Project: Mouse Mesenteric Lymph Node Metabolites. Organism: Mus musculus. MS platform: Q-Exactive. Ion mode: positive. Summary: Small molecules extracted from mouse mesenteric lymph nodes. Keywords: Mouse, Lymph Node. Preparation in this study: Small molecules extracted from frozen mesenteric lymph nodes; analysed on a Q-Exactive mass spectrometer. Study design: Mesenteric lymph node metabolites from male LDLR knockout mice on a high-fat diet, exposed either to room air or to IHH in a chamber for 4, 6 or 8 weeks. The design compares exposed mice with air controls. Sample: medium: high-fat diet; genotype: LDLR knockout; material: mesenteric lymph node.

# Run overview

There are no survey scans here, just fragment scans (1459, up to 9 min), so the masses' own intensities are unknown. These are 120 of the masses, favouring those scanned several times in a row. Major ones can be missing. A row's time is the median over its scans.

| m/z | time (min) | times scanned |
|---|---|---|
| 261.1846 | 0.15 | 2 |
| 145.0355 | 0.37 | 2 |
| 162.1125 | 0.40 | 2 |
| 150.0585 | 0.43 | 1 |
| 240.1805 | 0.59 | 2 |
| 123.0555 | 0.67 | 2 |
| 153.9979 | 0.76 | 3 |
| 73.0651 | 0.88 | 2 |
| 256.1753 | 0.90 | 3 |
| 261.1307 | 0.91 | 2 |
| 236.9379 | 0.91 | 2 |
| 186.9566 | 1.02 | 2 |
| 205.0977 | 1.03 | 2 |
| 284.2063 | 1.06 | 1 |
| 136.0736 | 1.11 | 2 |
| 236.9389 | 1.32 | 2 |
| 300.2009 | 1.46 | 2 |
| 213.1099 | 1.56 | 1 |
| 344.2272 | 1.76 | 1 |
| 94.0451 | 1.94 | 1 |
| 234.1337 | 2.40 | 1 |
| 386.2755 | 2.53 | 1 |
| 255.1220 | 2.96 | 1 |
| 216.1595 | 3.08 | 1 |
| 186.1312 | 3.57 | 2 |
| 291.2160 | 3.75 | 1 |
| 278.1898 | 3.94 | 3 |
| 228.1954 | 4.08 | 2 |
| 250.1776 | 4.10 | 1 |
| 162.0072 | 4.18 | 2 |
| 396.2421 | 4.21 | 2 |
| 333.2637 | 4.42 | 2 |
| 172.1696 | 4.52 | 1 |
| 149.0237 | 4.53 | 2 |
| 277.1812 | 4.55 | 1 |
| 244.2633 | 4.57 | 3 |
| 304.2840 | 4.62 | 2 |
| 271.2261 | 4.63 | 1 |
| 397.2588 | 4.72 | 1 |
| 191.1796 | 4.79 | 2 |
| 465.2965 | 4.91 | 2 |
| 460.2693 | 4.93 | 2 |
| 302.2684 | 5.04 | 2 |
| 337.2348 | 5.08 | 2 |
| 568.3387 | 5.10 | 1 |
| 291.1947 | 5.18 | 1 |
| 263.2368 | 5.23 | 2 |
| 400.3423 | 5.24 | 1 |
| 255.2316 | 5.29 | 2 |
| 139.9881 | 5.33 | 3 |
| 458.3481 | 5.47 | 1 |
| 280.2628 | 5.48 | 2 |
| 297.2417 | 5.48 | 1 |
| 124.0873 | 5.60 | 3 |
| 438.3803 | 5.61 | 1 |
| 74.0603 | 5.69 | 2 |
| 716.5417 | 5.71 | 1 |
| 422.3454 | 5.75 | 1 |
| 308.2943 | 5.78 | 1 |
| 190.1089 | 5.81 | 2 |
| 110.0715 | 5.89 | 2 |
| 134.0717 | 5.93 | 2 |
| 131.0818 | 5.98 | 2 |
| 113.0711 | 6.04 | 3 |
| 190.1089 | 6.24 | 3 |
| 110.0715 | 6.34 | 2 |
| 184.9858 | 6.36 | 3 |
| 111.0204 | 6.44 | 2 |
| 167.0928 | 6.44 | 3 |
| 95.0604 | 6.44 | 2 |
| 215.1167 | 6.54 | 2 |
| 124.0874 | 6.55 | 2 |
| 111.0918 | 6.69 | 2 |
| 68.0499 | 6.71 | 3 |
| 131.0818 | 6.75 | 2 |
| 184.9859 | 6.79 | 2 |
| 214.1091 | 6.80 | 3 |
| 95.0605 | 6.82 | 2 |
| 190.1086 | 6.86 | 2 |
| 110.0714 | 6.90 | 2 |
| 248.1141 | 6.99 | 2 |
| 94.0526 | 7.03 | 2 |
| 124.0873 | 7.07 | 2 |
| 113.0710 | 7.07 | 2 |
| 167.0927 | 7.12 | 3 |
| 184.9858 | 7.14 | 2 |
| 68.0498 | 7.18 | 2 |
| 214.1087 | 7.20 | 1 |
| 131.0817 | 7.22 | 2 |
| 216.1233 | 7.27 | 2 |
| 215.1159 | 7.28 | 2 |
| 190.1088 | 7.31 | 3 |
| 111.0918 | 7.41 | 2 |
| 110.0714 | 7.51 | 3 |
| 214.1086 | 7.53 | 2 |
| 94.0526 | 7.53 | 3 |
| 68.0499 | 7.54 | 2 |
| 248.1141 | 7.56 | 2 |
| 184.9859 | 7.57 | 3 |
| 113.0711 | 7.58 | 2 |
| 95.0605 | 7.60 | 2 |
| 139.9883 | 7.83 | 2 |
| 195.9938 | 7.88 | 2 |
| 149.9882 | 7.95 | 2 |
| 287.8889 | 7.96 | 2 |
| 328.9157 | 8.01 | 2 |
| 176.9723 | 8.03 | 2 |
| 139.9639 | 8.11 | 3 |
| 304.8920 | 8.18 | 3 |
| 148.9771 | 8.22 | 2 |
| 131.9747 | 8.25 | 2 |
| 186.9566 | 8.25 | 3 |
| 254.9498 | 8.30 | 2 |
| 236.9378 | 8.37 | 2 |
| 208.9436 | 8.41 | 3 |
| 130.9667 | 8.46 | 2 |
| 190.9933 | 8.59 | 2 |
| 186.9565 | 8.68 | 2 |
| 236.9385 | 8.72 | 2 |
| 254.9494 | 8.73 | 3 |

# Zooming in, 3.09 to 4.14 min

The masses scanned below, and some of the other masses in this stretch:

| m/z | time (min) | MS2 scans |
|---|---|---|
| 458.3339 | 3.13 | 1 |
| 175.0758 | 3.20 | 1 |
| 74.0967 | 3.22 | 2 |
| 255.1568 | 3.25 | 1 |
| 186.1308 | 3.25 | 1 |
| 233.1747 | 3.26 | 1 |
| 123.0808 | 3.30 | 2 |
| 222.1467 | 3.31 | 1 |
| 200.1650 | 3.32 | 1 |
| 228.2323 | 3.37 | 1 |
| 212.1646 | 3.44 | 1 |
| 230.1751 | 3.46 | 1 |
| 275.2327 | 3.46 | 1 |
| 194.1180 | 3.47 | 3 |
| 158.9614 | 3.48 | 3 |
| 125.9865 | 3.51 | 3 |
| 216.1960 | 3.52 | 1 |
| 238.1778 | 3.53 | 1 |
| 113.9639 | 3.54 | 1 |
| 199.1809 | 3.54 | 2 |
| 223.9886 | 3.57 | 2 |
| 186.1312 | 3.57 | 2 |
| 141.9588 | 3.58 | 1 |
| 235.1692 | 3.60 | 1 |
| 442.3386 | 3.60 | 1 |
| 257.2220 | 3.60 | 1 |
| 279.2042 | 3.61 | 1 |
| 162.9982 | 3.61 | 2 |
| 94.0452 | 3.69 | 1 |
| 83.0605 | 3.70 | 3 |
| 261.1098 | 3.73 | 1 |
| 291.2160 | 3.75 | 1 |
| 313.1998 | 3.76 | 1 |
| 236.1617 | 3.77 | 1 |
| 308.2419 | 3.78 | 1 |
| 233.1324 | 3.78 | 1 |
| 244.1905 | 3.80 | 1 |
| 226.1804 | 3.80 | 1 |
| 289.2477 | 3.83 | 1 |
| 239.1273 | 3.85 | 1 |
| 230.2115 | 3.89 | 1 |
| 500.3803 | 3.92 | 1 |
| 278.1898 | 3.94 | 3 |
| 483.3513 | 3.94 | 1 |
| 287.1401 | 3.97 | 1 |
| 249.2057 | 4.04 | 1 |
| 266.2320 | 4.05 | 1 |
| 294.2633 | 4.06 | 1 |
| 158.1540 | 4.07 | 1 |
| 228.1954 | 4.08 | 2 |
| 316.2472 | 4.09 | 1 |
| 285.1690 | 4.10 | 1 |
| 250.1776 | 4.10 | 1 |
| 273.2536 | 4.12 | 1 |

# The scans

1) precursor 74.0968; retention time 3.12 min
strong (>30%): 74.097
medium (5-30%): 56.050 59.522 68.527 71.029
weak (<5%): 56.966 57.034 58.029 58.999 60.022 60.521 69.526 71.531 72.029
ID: Ion formula probably C4H12N+.

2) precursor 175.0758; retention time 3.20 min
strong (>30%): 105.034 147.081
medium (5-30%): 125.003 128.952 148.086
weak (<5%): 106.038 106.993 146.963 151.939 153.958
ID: Likely 4-Benzoylbutyric acid, O=C(O)CCCC(=O)c1ccccc1 (C11H12O3, [M+H-H2O]+). Estimated probability 0.72.
Fragment ions:
  105.034: C7H5O+ benzoyl
  147.081: C10H11O+ (CO lost)
Structure candidates for C11H12O3 [M+H-H2O]+, most likely first:
  4-Benzoylbutyric acid, O=C(O)CCCC(=O)c1ccccc1 0.72
  other 0.28

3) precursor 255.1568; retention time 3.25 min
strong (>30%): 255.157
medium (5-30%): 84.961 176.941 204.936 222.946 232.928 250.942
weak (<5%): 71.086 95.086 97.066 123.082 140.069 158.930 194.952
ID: The ion is C12H24NaO4+. Another ion of the same compound would help confirm this.

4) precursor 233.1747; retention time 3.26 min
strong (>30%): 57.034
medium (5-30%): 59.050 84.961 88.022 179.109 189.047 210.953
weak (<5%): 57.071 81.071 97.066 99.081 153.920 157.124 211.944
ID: The ion is C12H25O4+. Estimated probability 0.99.
Fragment ions:
  57.034: C3H5O+
  59.050: C3H7O+
Structure candidates, most likely first:
  C=CCOCC(C)OCC(C)OCC(C)O as [M+H]+ 0.15
  Tetrapropylene glycol, CC(O)COC(C)COC(C)COC(C)CO as [M+H-H2O]+ 0.05
  other 0.80

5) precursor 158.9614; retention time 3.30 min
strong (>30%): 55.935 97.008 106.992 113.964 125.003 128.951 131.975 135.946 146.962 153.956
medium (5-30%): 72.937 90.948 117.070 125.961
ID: Reads as salt cluster ion. Estimated probability 0.80.

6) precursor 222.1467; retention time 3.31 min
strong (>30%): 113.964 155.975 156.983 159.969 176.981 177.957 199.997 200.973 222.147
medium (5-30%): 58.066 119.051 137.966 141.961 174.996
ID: The ion is C11H21NNaO2+. Another ion of the same compound would help confirm this. Much of the strong signal is not assigned to this ion.

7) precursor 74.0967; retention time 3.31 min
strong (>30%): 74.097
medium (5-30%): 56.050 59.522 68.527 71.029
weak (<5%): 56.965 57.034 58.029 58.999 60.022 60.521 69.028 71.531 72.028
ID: Ion formula probably C4H12N+.

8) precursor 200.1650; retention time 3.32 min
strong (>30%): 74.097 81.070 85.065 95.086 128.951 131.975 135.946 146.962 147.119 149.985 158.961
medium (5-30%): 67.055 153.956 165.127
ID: The ion is C11H22NO2+. Much of the strong signal is not assigned to this ion.

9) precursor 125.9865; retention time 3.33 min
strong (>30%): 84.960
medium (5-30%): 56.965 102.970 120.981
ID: Probably not a sample metabolite as such: calcium adduct ion, CaC3H4NO2+. Estimated probability 0.65.

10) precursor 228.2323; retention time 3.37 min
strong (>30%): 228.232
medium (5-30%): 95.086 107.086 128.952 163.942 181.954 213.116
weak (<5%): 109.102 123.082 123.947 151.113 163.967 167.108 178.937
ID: Ion formula probably C14H30NO+. This scan alone may not settle the call.

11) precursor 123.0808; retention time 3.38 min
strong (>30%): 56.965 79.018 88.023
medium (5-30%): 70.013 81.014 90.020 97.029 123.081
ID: Likely formula C8H10O ([M+H]+, ion C8H11O+). Much of the strong signal is not assigned to this ion.

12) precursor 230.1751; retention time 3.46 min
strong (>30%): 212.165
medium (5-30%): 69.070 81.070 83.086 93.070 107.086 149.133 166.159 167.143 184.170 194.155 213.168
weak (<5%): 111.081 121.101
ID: Likely formula C12H23NO3 ([M+H]+, ion C12H24NO3+). Estimated probability 0.97. Likely class: Fatty Acyls.
Fragment ions:
  69.070: C5H9+
  81.070: C6H9+
  83.086: C6H11+
  93.070: C7H9+
  107.086: C8H11+
  111.081: C7H11O+
  121.101: C9H13+
  149.133: C11H17+
  166.159: C11H20N+ (CH2O2 + H2O lost)
  167.143: C11H19O+ (CH5NO2 lost)
  184.170: C11H22NO+ (CH2O2 lost)
  194.155: C12H20NO+ (2 H2O lost)
  212.165: C12H22NO2+ (H2O lost)
Structure candidates for C12H23NO3 [M+H]+, most likely first:
  12-amino-12-oxododecanoic acid, NC(=O)CCCCCCCCCCC(=O)O (in silico) 0.21
  other 0.79

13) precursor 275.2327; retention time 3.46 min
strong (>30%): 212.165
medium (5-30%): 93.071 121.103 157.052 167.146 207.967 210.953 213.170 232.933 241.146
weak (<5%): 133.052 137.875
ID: Tentative formulas, best first: C14H31N2O3+ 0.10. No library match.

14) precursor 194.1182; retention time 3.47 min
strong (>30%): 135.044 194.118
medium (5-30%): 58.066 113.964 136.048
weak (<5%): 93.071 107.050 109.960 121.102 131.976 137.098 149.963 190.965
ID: [M]+ of C11H16NO2; best candidate, uncertain: (4-carboxyphenyl)methyl-trimethylazanium, C[N+](C)(C)Cc1ccc(C(=O)O)cc1. Estimated probability 0.54.
Fragment ions:
  58.066: C3H8N+
  107.050: C7H7O+ (C4H9NO lost)
  135.044: C8H7O2+ (C3H9N lost)
  194.118: C11H16NO2+ precursor
Structure candidates for C11H16NO2 [M]+, most likely first:
  (4-carboxyphenyl)methyl-trimethylazanium, C[N+](C)(C)Cc1ccc(C(=O)O)cc1 0.54
  (3-carboxyphenyl)methyl-trimethylazanium, C[N+](C)(C)Cc1cccc(C(=O)O)c1 0.06
  other 0.40

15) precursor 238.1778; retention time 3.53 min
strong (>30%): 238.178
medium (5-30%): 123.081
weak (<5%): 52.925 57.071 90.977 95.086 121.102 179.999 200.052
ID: The ion is C12H25NNaO2+. Another ion of the same compound would help confirm this. Estimated probability 0.98.
Fragment ions:
  57.071: C4H9+
  95.086: C7H11+
  121.102: C9H13+
  123.081: C8H11O+
  238.178: C12H25NNaO2+ precursor

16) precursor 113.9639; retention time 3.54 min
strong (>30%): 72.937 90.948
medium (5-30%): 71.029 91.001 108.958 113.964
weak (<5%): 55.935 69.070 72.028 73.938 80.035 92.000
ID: Probably not a sample metabolite as such: iron adduct ion, FeC2H4NO+. Estimated probability 0.97.

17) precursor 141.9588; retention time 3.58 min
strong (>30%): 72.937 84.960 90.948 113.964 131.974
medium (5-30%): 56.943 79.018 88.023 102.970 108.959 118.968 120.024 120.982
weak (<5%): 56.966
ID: Reads as inorganic or metal-containing ion. Estimated probability 0.80.

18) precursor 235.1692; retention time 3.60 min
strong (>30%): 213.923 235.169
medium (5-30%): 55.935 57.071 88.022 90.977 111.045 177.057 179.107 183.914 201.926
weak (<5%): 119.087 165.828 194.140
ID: Ion formula probably C15H23O2+.

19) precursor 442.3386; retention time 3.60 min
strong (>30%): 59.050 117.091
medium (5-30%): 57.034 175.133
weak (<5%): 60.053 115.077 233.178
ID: Likely PPG (7), CC(O)COC(C)COC(C)COC(C)COC(C)COC(C)COC(C)CO (C21H44O8, [M+NH4]+). Estimated probability 0.86. Likely class: Organooxygen compounds.
Fragment ions:
  57.034: C3H5O+
  59.050: C3H7O+
  117.091: C6H13O2+
  175.133: C9H19O3+
Structure candidates for C21H44O8 [M+NH4]+, most likely first:
  PPG (7), CC(O)COC(C)COC(C)COC(C)COC(C)COC(C)COC(C)CO 0.86
  CC(O)COCC(C)OCC(C)OCC(C)OCC(C)OCC(C)OCC(C)O 0.03
  other 0.11

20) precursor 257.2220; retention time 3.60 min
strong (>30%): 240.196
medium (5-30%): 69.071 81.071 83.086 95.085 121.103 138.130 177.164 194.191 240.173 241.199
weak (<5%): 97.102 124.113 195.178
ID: Likely formula C14H28N2O2 ([M+H]+, ion C14H29N2O2+). Estimated probability 0.78.
Fragment ions:
  69.071: C5H9+
  81.071: C6H9+
  83.086: C6H11+
  95.085: C7H11+
  124.113: C8H14N+
  177.164: C13H21+
  194.191: C13H24N+ (CH5NO2 lost)
  240.196: C14H26NO2+ (NH3 lost)
Structure candidates, most likely first:
  tetradecanediamide, NC(=O)CCCCCCCCCCCCC(N)=O as [M+H]+ 0.44
  13-cyanotridecanoic acid, N#CCCCCCCCCCCCCC(=O)O as [M+NH4]+ 0.07
  other 0.49

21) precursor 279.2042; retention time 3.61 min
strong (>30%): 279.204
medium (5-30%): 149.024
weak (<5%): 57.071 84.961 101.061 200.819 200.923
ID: Appears at about the same time as scan 20, and together they fit one molecule, C14H28N2O2, as [M+H]+ there and [M+Na]+ here. The ion is then C14H28N2NaO2+.

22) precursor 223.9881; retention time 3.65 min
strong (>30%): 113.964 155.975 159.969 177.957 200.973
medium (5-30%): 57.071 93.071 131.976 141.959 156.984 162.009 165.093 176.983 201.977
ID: Reads as inorganic or metal-containing ion. Estimated probability 0.80.

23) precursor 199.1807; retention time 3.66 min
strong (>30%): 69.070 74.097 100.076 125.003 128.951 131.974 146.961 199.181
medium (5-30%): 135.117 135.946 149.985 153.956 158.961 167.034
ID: Likely formula C11H22N2O ([M+H]+, ion C11H23N2O+). Much of the strong signal is not assigned to this ion.

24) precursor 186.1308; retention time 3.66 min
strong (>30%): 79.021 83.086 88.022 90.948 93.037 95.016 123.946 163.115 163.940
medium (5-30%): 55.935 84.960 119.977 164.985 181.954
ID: Ion formula probably C10H20NS+. Much of the strong signal is not assigned to this ion.

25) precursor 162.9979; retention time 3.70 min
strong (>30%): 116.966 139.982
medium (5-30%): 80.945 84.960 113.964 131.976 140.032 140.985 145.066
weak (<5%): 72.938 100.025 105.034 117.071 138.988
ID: Reads as inorganic or metal-containing ion. Estimated probability 0.80.

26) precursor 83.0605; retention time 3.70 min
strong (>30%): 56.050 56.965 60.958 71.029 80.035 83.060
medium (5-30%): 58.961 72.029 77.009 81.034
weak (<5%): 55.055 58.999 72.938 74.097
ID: Ion formula probably C4H7N2+. The call may need more than this one scan. Much of the strong signal is not assigned to this ion.

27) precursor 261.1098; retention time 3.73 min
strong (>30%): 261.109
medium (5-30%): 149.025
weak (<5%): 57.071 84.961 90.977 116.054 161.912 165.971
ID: Ion formula probably C13H18NaO4+. Another ion of the same compound would help confirm this.

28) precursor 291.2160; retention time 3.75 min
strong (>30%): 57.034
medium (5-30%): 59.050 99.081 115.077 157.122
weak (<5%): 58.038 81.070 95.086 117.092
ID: [M+H]+ of C15H30O5; a weak lead is C=CCOCC(C)OCC(C)OCC(C)OCC(C)O or something close to it. Estimated probability 0.51.
Fragment ions:
  57.034: C3H5O+
  59.050: C3H7O+
  99.081: C6H11O+
  157.122: C9H17O2+
Structure candidates for C15H30O5 [M+H]+, most likely first:
  C=CCOCC(C)OCC(C)OCC(C)OCC(C)O 0.40
  2-[2-[2-(2-prop-2-enoxypropoxy)propoxy]propoxy]propan-1-ol, C=CCOC(C)COC(C)COC(C)COC(C)CO 0.18
  other 0.42

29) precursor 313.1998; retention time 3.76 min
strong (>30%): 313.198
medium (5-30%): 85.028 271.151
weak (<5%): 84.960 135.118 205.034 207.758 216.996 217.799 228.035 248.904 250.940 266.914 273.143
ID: Appears at about the same time as scan 28, and together they fit one molecule, C15H30O5, as [M+H]+ there and [M+Na]+ here. The ion is then C15H30NaO5+.
Fragment ions:
  85.028: C4H5O2+
  135.118: C10H15+
  271.151: C12H24NaO5+ (C3H6 lost)
  313.198: C15H30NaO5+ precursor

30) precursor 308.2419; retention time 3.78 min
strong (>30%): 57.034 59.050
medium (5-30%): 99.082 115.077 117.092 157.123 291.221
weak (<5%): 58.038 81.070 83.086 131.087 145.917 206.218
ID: Appears at about the same time as scan 28, and the two masses fit one molecule, C15H30O5, as [M+H]+ there and [M+NH4]+ here. So this ion is probably C15H34NO5+.
Fragment ions:
  57.034: C3H5O+
  59.050: C3H7O+
  99.082: C6H11O+
  117.092: C6H13O2+
  157.123: C9H17O2+
Structure candidates for C15H30O5 [M+NH4]+, most likely first:
  C=CCOCC(C)OCC(C)OCC(C)OCC(C)O 0.44
  2-[2-[2-(2-prop-2-enoxypropoxy)propoxy]propoxy]propan-1-ol, C=CCOC(C)COC(C)COC(C)COC(C)CO 0.09
  CC1COC(C)COC(C)COC(C)COC(C)CO1 (in silico) 0.03
  other 0.44

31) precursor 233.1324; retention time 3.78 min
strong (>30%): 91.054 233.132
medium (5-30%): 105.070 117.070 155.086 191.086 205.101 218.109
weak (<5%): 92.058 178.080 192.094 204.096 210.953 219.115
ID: The ion is C18H17+. Estimated probability 1.00.
Fragment ions:
  91.054: C7H7+
  105.070: C8H9+
  117.070: C9H9+
  155.086: C12H11+ (C6H6 lost)
  191.086: C15H11+ (C3H6 lost)
  205.101: C16H13+ (C2H4 lost)
  218.109: C17H14+•
  233.132: C18H17+ precursor
Structure candidates, most likely first:
  C=CC=C1c2ccccc2CCc2ccccc21 as [M+H]+ 0.11
  OCCC=C1c2ccccc2CCc2ccccc21 as [M+H-H2O]+ 0.03
  other 0.86

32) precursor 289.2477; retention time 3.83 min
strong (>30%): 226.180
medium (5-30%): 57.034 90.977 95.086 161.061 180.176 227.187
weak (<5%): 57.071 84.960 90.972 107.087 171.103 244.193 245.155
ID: Low-mass fragments fit 57.034 C3H5O+. Tentative formulas, best first: C15H33N2O3+ 0.34. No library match.

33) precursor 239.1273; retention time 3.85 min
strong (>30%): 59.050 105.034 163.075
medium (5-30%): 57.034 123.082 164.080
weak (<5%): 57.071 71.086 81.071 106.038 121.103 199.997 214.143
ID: Likely formula C13H18O4 ([M+H]+, ion C13H19O4+). Estimated probability 0.97.
Fragment ions:
  57.034: C3H5O+
  59.050: C3H7O+
  105.034: C7H5O+
  123.082: C8H11O+
  163.075: C10H11O2+ (C3H8O2 lost)
Structure candidates for C13H18O4 [M+H]+, most likely first:
  2-[2-(2-methoxyethoxy)ethoxy]-1-phenylethanone, COCCOCCOCC(=O)c1ccccc1 0.14
  1-(2-hydroxypropoxy)propan-2-yl benzoate, CC(O)COCC(C)OC(=O)c1ccccc1 0.09
  other 0.77

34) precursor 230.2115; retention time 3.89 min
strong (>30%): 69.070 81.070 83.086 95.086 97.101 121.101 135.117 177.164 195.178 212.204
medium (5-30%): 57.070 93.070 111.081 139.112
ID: The ion is C13H28NO2+. Estimated probability 0.99. Likely class: Fatty Acyls.
Fragment ions:
  57.070: C4H9+
  69.070: C5H9+
  81.070: C6H9+
  83.086: C6H11+
  93.070: C7H9+
  95.086: C7H11+
  97.101: C7H13+
  111.081: C7H11O+
  121.101: C9H13+
  135.117: C10H15+
  177.164: C13H21+ (2 H2O + NH3 lost)

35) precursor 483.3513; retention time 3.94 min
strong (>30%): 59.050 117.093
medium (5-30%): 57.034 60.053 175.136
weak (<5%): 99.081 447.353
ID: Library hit: PPG (8); C24H50O9; [M+H]+; CC(O)COC(C)COC(C)COC(C)COC(C)COC(C)COC(C)COC(C)CO. Belongs to Organooxygen compounds.
Fragment ions:
  57.034: C3H5O+
  59.050: C3H7O+
  99.081: C6H11O+

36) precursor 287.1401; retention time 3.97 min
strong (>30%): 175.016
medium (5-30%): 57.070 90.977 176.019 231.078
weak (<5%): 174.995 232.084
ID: Likely formula C14H23O4P ([M+H]+, ion C14H24O4P+). Estimated probability 0.98.
Fragment ions:
  57.070: C4H9+
  175.016: C6H8O4P+
  231.078: C10H16O4P+ (C4H8 lost)

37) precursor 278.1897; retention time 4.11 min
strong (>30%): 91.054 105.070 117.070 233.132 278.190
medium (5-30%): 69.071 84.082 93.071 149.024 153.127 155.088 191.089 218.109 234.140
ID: The ion is C20H24N+. Estimated probability 1.00.
Fragment ions:
  69.071: C5H9+
  84.082: C5H10N+
  91.054: C7H7+
  93.071: C7H9+
  105.070: C8H9+
  117.070: C9H9+
  218.109: C17H14+•
  233.132: C18H17+ (C2H7N lost)
  234.140: C18H18+•
  278.190: C20H24N+ precursor

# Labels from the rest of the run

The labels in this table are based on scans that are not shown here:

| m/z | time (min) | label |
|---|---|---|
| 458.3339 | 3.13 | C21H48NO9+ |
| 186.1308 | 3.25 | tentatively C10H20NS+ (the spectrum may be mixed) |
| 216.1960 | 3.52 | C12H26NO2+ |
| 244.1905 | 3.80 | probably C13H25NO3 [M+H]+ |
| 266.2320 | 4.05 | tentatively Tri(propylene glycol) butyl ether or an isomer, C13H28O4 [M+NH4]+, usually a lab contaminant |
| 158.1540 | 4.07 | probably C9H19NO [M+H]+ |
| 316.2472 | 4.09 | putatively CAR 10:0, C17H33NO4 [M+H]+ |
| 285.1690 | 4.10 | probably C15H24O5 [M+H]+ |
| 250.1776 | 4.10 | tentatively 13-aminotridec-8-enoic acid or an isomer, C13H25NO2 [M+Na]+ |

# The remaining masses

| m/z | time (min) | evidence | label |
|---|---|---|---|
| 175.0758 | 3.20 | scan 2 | likely 4-Benzoylbutyric acid, C11H12O3 [M+H-H2O]+ |
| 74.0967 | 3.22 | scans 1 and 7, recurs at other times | tentatively C4H12N+ (perhaps background, or a peak's tail) |
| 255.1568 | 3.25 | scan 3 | probably C12H24NaO4+ |
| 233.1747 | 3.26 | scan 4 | C12H25O4+ |
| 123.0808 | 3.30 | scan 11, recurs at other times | probably C8H10O [M+H]+ (the spectrum may be mixed) (perhaps background, or a peak's tail) |
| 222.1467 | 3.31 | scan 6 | probably C11H21NNaO2+ (the spectrum may be mixed) |
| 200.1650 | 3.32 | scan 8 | probably C11H22NO2+ (the spectrum may be mixed) |
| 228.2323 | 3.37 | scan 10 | tentatively C14H30NO+ |
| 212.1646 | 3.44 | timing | probably [M+H-H2O]+ of the molecule that gives 230.1751 (C12H23NO3) |
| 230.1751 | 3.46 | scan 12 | probably C12H23NO3 [M+H]+ |
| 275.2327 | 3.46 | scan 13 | unknown |
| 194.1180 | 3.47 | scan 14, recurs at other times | tentatively (4-carboxyphenyl)methyl-trimethylazanium, C11H16NO2 [M]+, usually a lab contaminant (perhaps background, or a peak's tail) |
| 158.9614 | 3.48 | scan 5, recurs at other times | probably a salt cluster ion (perhaps background, or a peak's tail) |
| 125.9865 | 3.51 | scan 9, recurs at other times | probably a calcium adduct ion (perhaps background, or a peak's tail) |
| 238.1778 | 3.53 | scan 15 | probably C12H25NNaO2+ |
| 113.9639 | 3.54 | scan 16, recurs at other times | probably an iron adduct ion (perhaps background, or a peak's tail) |
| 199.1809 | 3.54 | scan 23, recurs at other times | probably C11H22N2O [M+H]+ (the spectrum may be mixed) (perhaps background, or a peak's tail) |
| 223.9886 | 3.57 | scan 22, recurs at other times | probably an inorganic or metal-containing ion (perhaps background, or a peak's tail) |
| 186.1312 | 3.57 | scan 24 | tentatively C10H20NS+ (the spectrum may be mixed) |
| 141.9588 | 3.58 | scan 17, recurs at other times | probably an inorganic or metal-containing ion (perhaps background, or a peak's tail) |
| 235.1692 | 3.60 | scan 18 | tentatively C15H23O2+ |
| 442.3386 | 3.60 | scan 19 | likely PPG (7), C21H44O8 [M+NH4]+, usually a lab contaminant |
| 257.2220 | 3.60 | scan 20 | probably C14H28N2O2 [M+H]+ |
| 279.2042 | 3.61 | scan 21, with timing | probably [M+Na]+ of the molecule that gives 257.2220 (C14H28N2O2) |
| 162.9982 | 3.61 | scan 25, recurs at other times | probably an inorganic or metal-containing ion (perhaps background, or a peak's tail) |
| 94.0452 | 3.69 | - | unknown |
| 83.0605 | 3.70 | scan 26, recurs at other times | tentatively C4H7N2+ (the spectrum may be mixed) (perhaps background, or a peak's tail) |
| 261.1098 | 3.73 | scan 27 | tentatively C13H18NaO4+ |
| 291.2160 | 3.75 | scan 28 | tentatively C=CCOCC(C)OCC(C)OCC(C)OCC(C)O or an isomer, C15H30O5 [M+H]+, usually a lab contaminant |
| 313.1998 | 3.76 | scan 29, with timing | probably [M+Na]+ of the molecule that gives 291.2160 (tentatively C=CCOCC(C)OCC(C)OCC(C)OCC(C)O or an isomer), usually a lab contaminant |
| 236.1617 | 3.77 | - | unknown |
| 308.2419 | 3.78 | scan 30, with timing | probably [M+NH4]+ of the molecule that gives 291.2160 (tentatively C=CCOCC(C)OCC(C)OCC(C)OCC(C)O or an isomer), usually a lab contaminant |
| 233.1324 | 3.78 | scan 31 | C18H17+ |
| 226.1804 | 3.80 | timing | probably [M+H-H2O]+ of the molecule that gives 244.1905 (C13H25NO3) |
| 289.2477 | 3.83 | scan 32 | unknown |
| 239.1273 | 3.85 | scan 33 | probably C13H18O4 [M+H]+ |
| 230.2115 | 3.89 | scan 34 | C13H28NO2+ |
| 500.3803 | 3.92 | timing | probably [M+NH4]+ of the molecule that gives 483.3513 (putatively PPG (8)), usually a lab contaminant |
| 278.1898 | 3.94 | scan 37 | C20H24N+ |
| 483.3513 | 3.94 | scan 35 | putatively PPG (8), C24H50O9 [M+H]+, usually a lab contaminant |
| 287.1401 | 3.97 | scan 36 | probably C14H23O4P [M+H]+ |
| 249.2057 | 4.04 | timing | probably [M+H]+ of the molecule that gives 266.2320 (tentatively Tri(propylene glycol) butyl ether or an isomer), usually a lab contaminant |
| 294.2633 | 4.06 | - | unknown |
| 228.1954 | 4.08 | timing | probably [M+H]+ of the molecule that gives 250.1776 (tentatively 13-aminotridec-8-enoic acid or an isomer) |
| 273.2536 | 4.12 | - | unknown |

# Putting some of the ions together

- At 3.46 min, 2 masses probably come from one molecule, C12H23NO3: 230.1751 [M+H]+ and 212.1646 [M+H-H2O]+.
- At 3.60 min, 2 masses probably come from one molecule, C14H28N2O2: 257.2220 [M+H]+ and 279.2042 [M+Na]+.
- At 3.75 min, 3 masses probably come from one molecule, tentatively C=CCOCC(C)OCC(C)OCC(C)OCC(C)O or an isomer (C15H30O5), usually a lab contaminant: 291.2160 [M+H]+, 313.1998 [M+Na]+ and 308.2419 [M+NH4]+.
- At 3.80 min, 2 masses probably come from one molecule, C13H25NO3: 244.1905 [M+H]+ and 226.1804 [M+H-H2O]+.
- At 3.94 min, 2 masses probably come from one molecule, putatively PPG (8) (C24H50O9), usually a lab contaminant: 483.3513 [M+H]+ and 500.3803 [M+NH4]+.
- At 4.05 min, 2 masses probably come from one molecule, tentatively Tri(propylene glycol) butyl ether or an isomer (C13H28O4), usually a lab contaminant: 266.2320 [M+NH4]+ and 249.2057 [M+H]+.
- At 4.10 min, 2 masses probably come from one molecule, tentatively 13-aminotridec-8-enoic acid or an isomer (C13H25NO2): 250.1776 [M+Na]+ and 228.1954 [M+H]+.